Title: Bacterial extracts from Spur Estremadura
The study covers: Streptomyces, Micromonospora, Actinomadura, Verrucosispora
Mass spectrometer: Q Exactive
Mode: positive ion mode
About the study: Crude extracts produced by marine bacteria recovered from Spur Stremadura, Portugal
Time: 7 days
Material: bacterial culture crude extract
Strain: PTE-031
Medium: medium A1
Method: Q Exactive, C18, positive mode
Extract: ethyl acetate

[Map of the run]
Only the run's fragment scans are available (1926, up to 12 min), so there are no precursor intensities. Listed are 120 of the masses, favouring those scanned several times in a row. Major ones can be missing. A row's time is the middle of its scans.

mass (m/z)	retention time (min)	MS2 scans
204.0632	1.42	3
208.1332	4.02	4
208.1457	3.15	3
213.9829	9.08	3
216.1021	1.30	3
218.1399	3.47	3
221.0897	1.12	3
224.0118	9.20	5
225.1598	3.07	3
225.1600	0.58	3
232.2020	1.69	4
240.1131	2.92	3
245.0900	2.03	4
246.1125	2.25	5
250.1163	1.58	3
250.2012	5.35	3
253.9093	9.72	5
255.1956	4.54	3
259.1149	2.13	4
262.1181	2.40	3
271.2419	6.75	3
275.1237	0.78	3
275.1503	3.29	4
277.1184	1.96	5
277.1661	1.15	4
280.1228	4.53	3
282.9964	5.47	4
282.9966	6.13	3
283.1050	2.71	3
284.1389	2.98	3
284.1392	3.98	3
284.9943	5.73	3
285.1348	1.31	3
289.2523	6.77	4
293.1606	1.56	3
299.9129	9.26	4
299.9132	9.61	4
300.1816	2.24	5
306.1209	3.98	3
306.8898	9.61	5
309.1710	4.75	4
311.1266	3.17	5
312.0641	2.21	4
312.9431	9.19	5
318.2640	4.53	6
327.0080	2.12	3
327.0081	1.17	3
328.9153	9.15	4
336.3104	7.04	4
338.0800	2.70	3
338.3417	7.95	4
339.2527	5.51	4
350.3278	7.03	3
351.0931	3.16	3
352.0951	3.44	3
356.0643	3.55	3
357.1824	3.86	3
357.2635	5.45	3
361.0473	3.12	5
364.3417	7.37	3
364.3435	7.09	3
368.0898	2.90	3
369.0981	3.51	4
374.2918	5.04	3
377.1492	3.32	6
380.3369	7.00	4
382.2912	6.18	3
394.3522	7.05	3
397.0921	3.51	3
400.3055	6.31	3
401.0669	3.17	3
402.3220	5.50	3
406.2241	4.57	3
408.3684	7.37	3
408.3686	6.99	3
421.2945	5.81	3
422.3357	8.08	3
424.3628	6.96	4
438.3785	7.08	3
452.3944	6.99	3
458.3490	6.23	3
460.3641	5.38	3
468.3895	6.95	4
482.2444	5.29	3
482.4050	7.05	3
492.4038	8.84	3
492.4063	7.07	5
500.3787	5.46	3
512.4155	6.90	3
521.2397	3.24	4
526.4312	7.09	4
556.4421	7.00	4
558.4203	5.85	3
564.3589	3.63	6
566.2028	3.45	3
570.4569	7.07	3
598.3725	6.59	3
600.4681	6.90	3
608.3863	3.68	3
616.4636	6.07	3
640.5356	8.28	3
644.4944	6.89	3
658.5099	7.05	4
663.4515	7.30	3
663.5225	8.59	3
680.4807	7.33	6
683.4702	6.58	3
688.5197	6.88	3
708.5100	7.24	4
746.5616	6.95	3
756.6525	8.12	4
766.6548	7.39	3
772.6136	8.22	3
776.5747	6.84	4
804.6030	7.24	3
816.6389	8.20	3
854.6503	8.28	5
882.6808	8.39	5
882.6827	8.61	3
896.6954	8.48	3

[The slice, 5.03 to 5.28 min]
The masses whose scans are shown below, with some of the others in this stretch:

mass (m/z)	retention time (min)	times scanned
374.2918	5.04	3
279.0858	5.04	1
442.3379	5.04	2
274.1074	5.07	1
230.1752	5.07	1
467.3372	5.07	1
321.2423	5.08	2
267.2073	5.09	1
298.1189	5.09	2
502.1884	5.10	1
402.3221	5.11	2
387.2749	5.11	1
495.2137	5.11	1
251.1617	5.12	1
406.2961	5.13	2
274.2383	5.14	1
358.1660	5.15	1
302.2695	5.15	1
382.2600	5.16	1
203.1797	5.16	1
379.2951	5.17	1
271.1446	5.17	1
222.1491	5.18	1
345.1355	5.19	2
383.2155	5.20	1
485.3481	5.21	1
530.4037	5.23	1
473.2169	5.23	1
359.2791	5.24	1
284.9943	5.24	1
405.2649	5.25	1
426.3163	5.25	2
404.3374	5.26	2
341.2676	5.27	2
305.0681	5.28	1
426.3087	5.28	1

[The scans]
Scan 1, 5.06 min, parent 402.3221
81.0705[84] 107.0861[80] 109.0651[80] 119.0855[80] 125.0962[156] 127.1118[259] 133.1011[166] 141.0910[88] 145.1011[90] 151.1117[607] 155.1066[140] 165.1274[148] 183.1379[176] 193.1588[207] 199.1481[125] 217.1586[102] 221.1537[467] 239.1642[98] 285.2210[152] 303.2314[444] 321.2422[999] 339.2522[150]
Composition C22H44NO5+; not identified further. A better scan would help confirm this.
Peak formulas, by exact mass:
81.0705 C6H9+
107.0861 C8H11+
109.0651 C7H9O+
119.0855 C9H11+
125.0962 C8H13O+
127.1118 C8H15O+
133.1011 C10H13+
141.0910 C8H13O2+
145.1011 C11H13+
151.1117 C10H15O+
155.1066 C9H15O2+
165.1274 C11H17O+
183.1379 C11H19O2+
193.1588 C13H21O+
199.1481 C15H19+
217.1586 C15H21O+
221.1537 C14H21O2+
285.2210 C20H29O+
303.2314 C20H31O2+
321.2422 C20H33O3+
339.2522 C20H35O4+

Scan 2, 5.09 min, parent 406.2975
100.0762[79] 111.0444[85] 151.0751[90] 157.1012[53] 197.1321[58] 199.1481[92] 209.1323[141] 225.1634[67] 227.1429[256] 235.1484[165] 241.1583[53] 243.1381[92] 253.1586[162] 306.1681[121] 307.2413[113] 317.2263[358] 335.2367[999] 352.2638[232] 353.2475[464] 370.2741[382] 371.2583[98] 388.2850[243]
Likely formula C24H39NO4 ([M+H]+, ion C24H40NO4+). Likely class: Steroids and steroid derivatives.
Ranked candidates for C24H39NO4 [M+H]+:
15% CC(CCC(N)=O)C1CCC2C3C(=O)CC4CC(O)CCC4(C)C3CC(O)C12C (in silico)
85% something else
Peak formulas, by exact mass:
100.0762 C5H10NO+
111.0444 C6H7O2+
151.0751 C9H11O2+
157.1012 C12H13+
197.1321 C15H17+
199.1481 C15H19+
209.1323 C16H17+
306.1681 C17H24NO4+
307.2413 C23H31+
317.2263 C24H29+
335.2367 C24H31O+
352.2638 C24H34NO+
353.2475 C24H33O2+
370.2741 C24H36NO2+
371.2583 C24H35O3+
388.2850 C24H38NO3+

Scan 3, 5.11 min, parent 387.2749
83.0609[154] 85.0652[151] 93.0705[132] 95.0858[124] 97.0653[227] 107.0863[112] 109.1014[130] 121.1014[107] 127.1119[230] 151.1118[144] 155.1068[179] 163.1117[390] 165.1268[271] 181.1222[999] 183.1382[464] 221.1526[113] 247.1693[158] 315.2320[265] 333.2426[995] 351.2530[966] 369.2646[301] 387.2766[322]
Ion formula probably C21H39O6+.
Peak formulas, by exact mass:
85.0652 C5H9O+
93.0705 C7H9+
95.0858 C7H11+
97.0653 C6H9O+
107.0863 C8H11+
109.1014 C8H13+
121.1014 C9H13+
127.1119 C8H15O+
151.1118 C10H15O+
155.1068 C9H15O2+
163.1117 C11H15O+
165.1268 C11H17O+
181.1222 C11H17O2+
183.1382 C11H19O2+
315.2320 C21H31O2+
333.2426 C21H33O3+
351.2530 C21H35O4+
369.2646 C21H37O5+
387.2766 precursor

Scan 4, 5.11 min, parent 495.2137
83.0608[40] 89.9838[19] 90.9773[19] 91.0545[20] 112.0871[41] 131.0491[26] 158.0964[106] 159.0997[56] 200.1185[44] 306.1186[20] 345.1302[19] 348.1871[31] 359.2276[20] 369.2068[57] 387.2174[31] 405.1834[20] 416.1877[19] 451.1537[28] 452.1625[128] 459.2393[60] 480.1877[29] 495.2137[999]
Precursor loses HCl to 459.2393. Small ions: 158.0964 C11H12N+, 91.0545 C7H7+, 83.0608 C4H7N2+. Commonly read as 91.0545 (benzyl or tropylium), though other structures fit. No confident formula. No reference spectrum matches.

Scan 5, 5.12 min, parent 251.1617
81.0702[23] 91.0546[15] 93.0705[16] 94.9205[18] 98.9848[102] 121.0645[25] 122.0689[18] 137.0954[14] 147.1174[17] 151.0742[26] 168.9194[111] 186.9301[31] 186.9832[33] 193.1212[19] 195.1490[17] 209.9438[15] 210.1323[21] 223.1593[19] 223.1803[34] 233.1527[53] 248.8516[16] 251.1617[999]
Small ions: 81.0702 C6H9+. No confident formula. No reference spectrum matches.

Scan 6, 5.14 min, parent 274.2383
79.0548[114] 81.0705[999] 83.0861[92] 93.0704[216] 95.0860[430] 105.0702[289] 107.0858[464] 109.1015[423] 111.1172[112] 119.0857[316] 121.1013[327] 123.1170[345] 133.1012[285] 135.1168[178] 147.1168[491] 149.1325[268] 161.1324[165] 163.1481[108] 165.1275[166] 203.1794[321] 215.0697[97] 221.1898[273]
Likely formula C15H28O3 ([M+NH4]+, ion C15H32NO3+). Likely class: Prenol lipids.
Peak formulas, by exact mass:
79.0548 C6H7+
81.0705 C6H9+
83.0861 C6H11+
93.0704 C7H9+
95.0860 C7H11+
105.0702 C8H9+
107.0858 C8H11+
109.1015 C8H13+
111.1172 C8H15+
119.0857 C9H11+
121.1013 C9H13+
123.1170 C9H15+
133.1012 C10H13+
135.1168 C10H15+
147.1168 C11H15+
149.1325 C11H17+
161.1324 C12H17+
163.1481 C12H19+
203.1794 C15H23+
221.1898 C15H25O+

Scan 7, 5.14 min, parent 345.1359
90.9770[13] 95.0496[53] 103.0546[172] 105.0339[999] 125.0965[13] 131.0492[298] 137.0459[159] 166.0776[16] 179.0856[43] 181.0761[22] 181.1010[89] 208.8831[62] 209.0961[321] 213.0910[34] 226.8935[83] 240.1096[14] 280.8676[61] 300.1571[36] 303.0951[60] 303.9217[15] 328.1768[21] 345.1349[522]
Small ions: 103.0546 C8H7+, 95.0496 C6H7O+. No confident formula. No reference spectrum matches.

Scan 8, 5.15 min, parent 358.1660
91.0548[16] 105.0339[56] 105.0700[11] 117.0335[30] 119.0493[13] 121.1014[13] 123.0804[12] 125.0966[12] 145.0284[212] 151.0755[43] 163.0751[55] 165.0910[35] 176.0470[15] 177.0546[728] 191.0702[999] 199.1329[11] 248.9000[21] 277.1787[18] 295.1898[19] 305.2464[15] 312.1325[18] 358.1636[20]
Composition C20H24NO5+; not identified further. Likely class: Cinnamic acids and derivatives.
Peak formulas, by exact mass:
105.0339 C7H5O+
145.0284 C9H5O2+
151.0755 C9H11O2+
163.0751 C10H11O2+
177.0546 C10H9O3+
191.0702 C11H11O3+
358.1636 precursor

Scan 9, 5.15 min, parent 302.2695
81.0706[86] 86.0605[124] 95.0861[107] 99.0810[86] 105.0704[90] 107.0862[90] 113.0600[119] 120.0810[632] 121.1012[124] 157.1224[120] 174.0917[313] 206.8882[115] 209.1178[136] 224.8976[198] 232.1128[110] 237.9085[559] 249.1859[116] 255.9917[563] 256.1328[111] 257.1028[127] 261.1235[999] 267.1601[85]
Small ions: 99.0810 C6H11O+, 95.0861 C7H11+, 86.0605 C4H8NO+, 81.0706 C6H9+. No confident formula. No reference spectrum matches.

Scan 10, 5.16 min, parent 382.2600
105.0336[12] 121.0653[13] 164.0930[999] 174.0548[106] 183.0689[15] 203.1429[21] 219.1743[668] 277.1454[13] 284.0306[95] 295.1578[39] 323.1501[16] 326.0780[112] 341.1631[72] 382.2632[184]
No confident formula. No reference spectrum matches.

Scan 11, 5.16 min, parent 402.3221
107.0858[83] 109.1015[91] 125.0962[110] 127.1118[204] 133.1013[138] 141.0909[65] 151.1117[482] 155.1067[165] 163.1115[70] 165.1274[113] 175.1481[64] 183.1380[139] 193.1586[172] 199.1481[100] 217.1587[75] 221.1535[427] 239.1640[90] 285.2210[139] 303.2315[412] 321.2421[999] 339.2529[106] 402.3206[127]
Ion formula probably C22H44NO5+. A better scan would help confirm this.
Peak formulas, by exact mass:
107.0858 C8H11+
109.1015 C8H13+
125.0962 C8H13O+
127.1118 C8H15O+
133.1013 C10H13+
141.0909 C8H13O2+
151.1117 C10H15O+
155.1067 C9H15O2+
163.1115 C11H15O+
165.1274 C11H17O+
175.1481 C13H19+
183.1380 C11H19O2+
193.1586 C13H21O+
199.1481 C15H19+
217.1587 C15H21O+
221.1535 C14H21O2+
285.2210 C20H29O+
303.2315 C20H31O2+
321.2421 C20H33O3+
339.2529 C20H35O4+
402.3206 precursor

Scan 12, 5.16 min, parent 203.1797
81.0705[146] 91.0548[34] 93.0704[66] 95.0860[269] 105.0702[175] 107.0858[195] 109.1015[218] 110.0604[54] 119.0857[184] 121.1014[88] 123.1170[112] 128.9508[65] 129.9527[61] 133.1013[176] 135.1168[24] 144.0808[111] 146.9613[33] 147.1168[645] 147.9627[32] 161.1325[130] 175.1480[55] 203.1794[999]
Composition C15H23+; not identified further.
Peak formulas, by exact mass:
81.0705 C6H9+
91.0548 C7H7+
93.0704 C7H9+
95.0860 C7H11+
105.0702 C8H9+
107.0858 C8H11+
109.1015 C8H13+
119.0857 C9H11+
121.1014 C9H13+
123.1170 C9H15+
133.1013 C10H13+
147.1168 C11H15+
161.1325 C12H17+
175.1480 C13H19+
203.1794 precursor

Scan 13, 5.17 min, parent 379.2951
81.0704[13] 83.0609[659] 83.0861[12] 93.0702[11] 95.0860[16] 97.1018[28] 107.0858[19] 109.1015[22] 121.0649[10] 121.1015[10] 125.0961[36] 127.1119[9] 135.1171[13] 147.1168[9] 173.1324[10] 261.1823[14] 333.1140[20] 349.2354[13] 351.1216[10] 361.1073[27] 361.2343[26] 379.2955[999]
Composition C22H39N2O3+; not identified further.
Ranked candidates for C22H38N2O3 [M+H]+:
21% O=C(O)C=CC(CCCCCCCCCCCCCCO)NC1=NC=CC1 (in silico)
79% something else
Peak formulas, by exact mass:
83.0609 C4H7N2+
97.1018 C7H13+
125.0961 C8H13O+
379.2955 precursor

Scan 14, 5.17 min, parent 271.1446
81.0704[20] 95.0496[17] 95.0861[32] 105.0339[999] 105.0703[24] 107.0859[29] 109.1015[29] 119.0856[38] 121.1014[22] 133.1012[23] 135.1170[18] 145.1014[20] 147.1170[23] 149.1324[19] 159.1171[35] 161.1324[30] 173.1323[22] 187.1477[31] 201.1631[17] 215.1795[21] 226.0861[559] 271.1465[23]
Ion formula probably C16H19N2O2+. The call may need more than this one scan.
Peak formulas, by exact mass:
105.0339 C7H5O+
226.0861 C14H12NO2+
271.1465 precursor

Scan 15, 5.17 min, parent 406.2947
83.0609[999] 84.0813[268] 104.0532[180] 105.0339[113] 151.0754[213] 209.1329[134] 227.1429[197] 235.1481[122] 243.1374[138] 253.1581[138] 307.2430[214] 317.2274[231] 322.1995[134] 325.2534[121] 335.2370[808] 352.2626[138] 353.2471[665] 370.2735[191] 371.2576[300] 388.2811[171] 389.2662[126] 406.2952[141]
Composition C24H40NO4+; not identified further. Likely class: Steroids and steroid derivatives.
Peak formulas, by exact mass:
105.0339 C7H5O+
151.0754 C9H11O2+
209.1329 C16H17+
307.2430 C23H31+
317.2274 C24H29+
322.1995 C18H28NO4+
325.2534 C23H33O+
335.2370 C24H31O+
352.2626 C24H34NO+
353.2471 C24H33O2+
370.2735 C24H36NO2+
371.2576 C24H35O3+
406.2952 precursor

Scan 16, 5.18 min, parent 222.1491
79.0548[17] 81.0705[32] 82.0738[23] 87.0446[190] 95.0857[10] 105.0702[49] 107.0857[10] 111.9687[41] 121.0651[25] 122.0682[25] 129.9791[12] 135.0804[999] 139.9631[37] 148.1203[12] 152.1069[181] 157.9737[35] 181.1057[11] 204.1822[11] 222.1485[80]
Composition C13H20NO2+; not identified further. Likely class: Phenol ethers.
Peak formulas, by exact mass:
87.0446 C4H7O2+
105.0702 C8H9+
135.0804 C9H11O+
152.1069 C9H14NO+
222.1485 precursor

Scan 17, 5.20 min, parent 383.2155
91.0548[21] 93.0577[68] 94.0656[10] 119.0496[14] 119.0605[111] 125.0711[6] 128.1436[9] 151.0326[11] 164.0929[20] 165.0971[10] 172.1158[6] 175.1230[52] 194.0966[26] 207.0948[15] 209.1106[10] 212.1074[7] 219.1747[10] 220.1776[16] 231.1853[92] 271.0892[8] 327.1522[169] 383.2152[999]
Precursor loses C4H8 to 327.1522. Small ions: 128.1436 C8H18N+, 119.0605 C7H7N2+, 94.0656 C6H8N+, 91.0548 C7H7+. Tentative formulas, best first: C23H31N2OS+ 0.14. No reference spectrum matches.

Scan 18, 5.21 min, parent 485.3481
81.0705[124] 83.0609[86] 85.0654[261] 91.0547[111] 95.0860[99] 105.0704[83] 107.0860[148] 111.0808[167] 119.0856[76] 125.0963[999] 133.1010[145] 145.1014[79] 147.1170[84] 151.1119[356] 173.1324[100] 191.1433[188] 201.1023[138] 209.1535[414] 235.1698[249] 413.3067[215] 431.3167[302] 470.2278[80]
Ion formula probably C27H49O7+.
Peak formulas, by exact mass:
81.0705 C6H9+
85.0654 C5H9O+
91.0547 C7H7+
95.0860 C7H11+
105.0704 C8H9+
107.0860 C8H11+
111.0808 C7H11O+
119.0856 C9H11+
125.0963 C8H13O+
133.1010 C10H13+
145.1014 C11H13+
147.1170 C11H15+
151.1119 C10H15O+
173.1324 C13H17+
191.1433 C13H19O+
209.1535 C13H21O2+
235.1698 C15H23O2+
413.3067 C27H41O3+
431.3167 C27H43O4+

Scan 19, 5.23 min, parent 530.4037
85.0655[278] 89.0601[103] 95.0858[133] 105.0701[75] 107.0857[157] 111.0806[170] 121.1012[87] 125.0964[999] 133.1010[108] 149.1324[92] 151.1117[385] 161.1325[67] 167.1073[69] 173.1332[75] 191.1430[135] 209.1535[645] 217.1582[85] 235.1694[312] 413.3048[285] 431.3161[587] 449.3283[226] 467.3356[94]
Likely formula C29H52O7 ([M+NH4]+, ion C29H56NO7+).
Peak formulas, by exact mass:
85.0655 C5H9O+
95.0858 C7H11+
105.0701 C8H9+
107.0857 C8H11+
111.0806 C7H11O+
121.1012 C9H13+
125.0964 C8H13O+
133.1010 C10H13+
149.1324 C11H17+
151.1117 C10H15O+
161.1325 C12H17+
167.1073 C10H15O2+
173.1332 C13H17+
191.1430 C13H19O+
209.1535 C13H21O2+
217.1582 C15H21O+
235.1694 C15H23O2+
413.3048 C27H41O3+
431.3161 C27H43O4+
449.3283 C27H45O5+
467.3356 C27H47O6+

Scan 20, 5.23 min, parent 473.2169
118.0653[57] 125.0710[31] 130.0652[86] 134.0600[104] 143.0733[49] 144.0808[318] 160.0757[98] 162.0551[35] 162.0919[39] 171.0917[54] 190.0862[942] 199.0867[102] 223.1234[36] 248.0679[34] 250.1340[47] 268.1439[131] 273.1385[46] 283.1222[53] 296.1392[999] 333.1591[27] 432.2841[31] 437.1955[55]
Likely formula C27H28N4O4 ([M+H]+, ion C27H29N4O4+).
Peak formulas, by exact mass:
118.0653 C8H8N+
130.0652 C9H8N+
134.0600 C8H8NO+
144.0808 C10H10N+
160.0757 C10H10NO+
171.0917 C11H11N2+
190.0862 C11H12NO2+
199.0867 C12H11N2O+
250.1340 C16H16N3+
268.1439 C16H18N3O+
273.1385 C19H17N2+
283.1222 C20H15N2+
296.1392 C17H18N3O2+
437.1955 C27H25N4O2+

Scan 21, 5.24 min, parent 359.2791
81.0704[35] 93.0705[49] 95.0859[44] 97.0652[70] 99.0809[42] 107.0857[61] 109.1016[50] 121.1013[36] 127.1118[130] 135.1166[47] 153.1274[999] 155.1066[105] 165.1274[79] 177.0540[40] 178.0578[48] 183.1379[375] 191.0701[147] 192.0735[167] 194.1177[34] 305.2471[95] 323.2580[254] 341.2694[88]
Likely formula C20H38O5 ([M+H]+, ion C20H39O5+).
Peak formulas, by exact mass:
93.0705 C7H9+
95.0859 C7H11+
97.0652 C6H9O+
99.0809 C6H11O+
107.0857 C8H11+
109.1016 C8H13+
127.1118 C8H15O+
135.1166 C10H15+
153.1274 C10H17O+
155.1066 C9H15O2+
165.1274 C11H17O+
183.1379 C11H19O2+
305.2471 C20H33O2+
323.2580 C20H35O3+
341.2694 C20H37O4+

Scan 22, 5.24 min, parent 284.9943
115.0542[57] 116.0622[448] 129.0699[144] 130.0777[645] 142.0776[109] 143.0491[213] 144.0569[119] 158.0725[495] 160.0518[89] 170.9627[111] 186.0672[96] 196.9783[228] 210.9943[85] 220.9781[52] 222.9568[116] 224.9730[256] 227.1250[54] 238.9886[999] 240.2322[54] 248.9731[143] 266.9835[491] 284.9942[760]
Reads as metal adduct ion.

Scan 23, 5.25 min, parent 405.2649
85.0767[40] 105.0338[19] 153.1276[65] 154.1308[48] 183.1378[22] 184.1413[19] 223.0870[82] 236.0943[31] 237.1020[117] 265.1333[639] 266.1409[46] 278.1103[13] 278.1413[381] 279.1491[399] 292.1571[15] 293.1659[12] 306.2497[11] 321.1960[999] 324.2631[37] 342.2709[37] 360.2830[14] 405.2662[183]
Ion formula probably C25H33N4O+.
Peak formulas, by exact mass:
153.1276 C10H17O+
223.0870 C14H11N2O+
237.1020 C15H13N2O+
265.1333 C17H17N2O+
278.1413 C18H18N2O+•
279.1491 C18H19N2O+
321.1960 C21H25N2O+
405.2662 precursor

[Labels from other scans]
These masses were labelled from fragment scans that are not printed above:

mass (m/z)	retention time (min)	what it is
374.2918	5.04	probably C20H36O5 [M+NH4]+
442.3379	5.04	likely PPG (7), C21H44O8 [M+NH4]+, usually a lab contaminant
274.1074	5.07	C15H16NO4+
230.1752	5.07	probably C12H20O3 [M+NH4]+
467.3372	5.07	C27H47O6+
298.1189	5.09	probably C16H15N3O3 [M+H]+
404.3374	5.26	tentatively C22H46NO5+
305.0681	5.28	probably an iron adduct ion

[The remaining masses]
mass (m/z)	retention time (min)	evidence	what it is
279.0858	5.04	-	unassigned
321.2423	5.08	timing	probably [M+H-2H2O]+ of the molecule that gives 374.2918 (C20H36O5)
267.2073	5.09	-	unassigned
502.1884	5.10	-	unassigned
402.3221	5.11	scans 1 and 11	probably C22H44NO5+
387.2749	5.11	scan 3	tentatively C21H39O6+
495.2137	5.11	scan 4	unassigned
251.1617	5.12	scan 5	unassigned
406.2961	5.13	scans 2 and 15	probably C24H39NO4 [M+H]+
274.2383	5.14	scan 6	probably C15H28O3 [M+NH4]+
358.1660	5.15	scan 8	C20H24NO5+
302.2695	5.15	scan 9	unassigned
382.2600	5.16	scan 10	unassigned
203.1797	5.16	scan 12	C15H23+
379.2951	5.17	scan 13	C22H39N2O3+
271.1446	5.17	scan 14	tentatively C16H19N2O2+
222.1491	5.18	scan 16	C13H20NO2+
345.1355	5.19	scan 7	unassigned
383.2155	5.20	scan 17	unassigned
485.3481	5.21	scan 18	tentatively C27H49O7+
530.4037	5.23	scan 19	probably C29H52O7 [M+NH4]+
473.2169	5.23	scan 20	probably C27H28N4O4 [M+H]+
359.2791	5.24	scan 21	probably C20H38O5 [M+H]+
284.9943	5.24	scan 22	probably a metal adduct ion
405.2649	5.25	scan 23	tentatively C25H33N4O+
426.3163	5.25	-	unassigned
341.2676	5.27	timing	probably [M+H-H2O]+ of the molecule that gives 359.2791 (C20H38O5)
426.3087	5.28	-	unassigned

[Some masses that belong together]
- At 5.04 min, 2 masses probably come from one molecule, C20H36O5: 374.2918 [M+NH4]+ and 321.2423 [M+H-2H2O]+.
- At 5.24 min, 2 masses probably come from one molecule, C20H38O5: 359.2791 [M+H]+ and 341.2676 [M+H-H2O]+.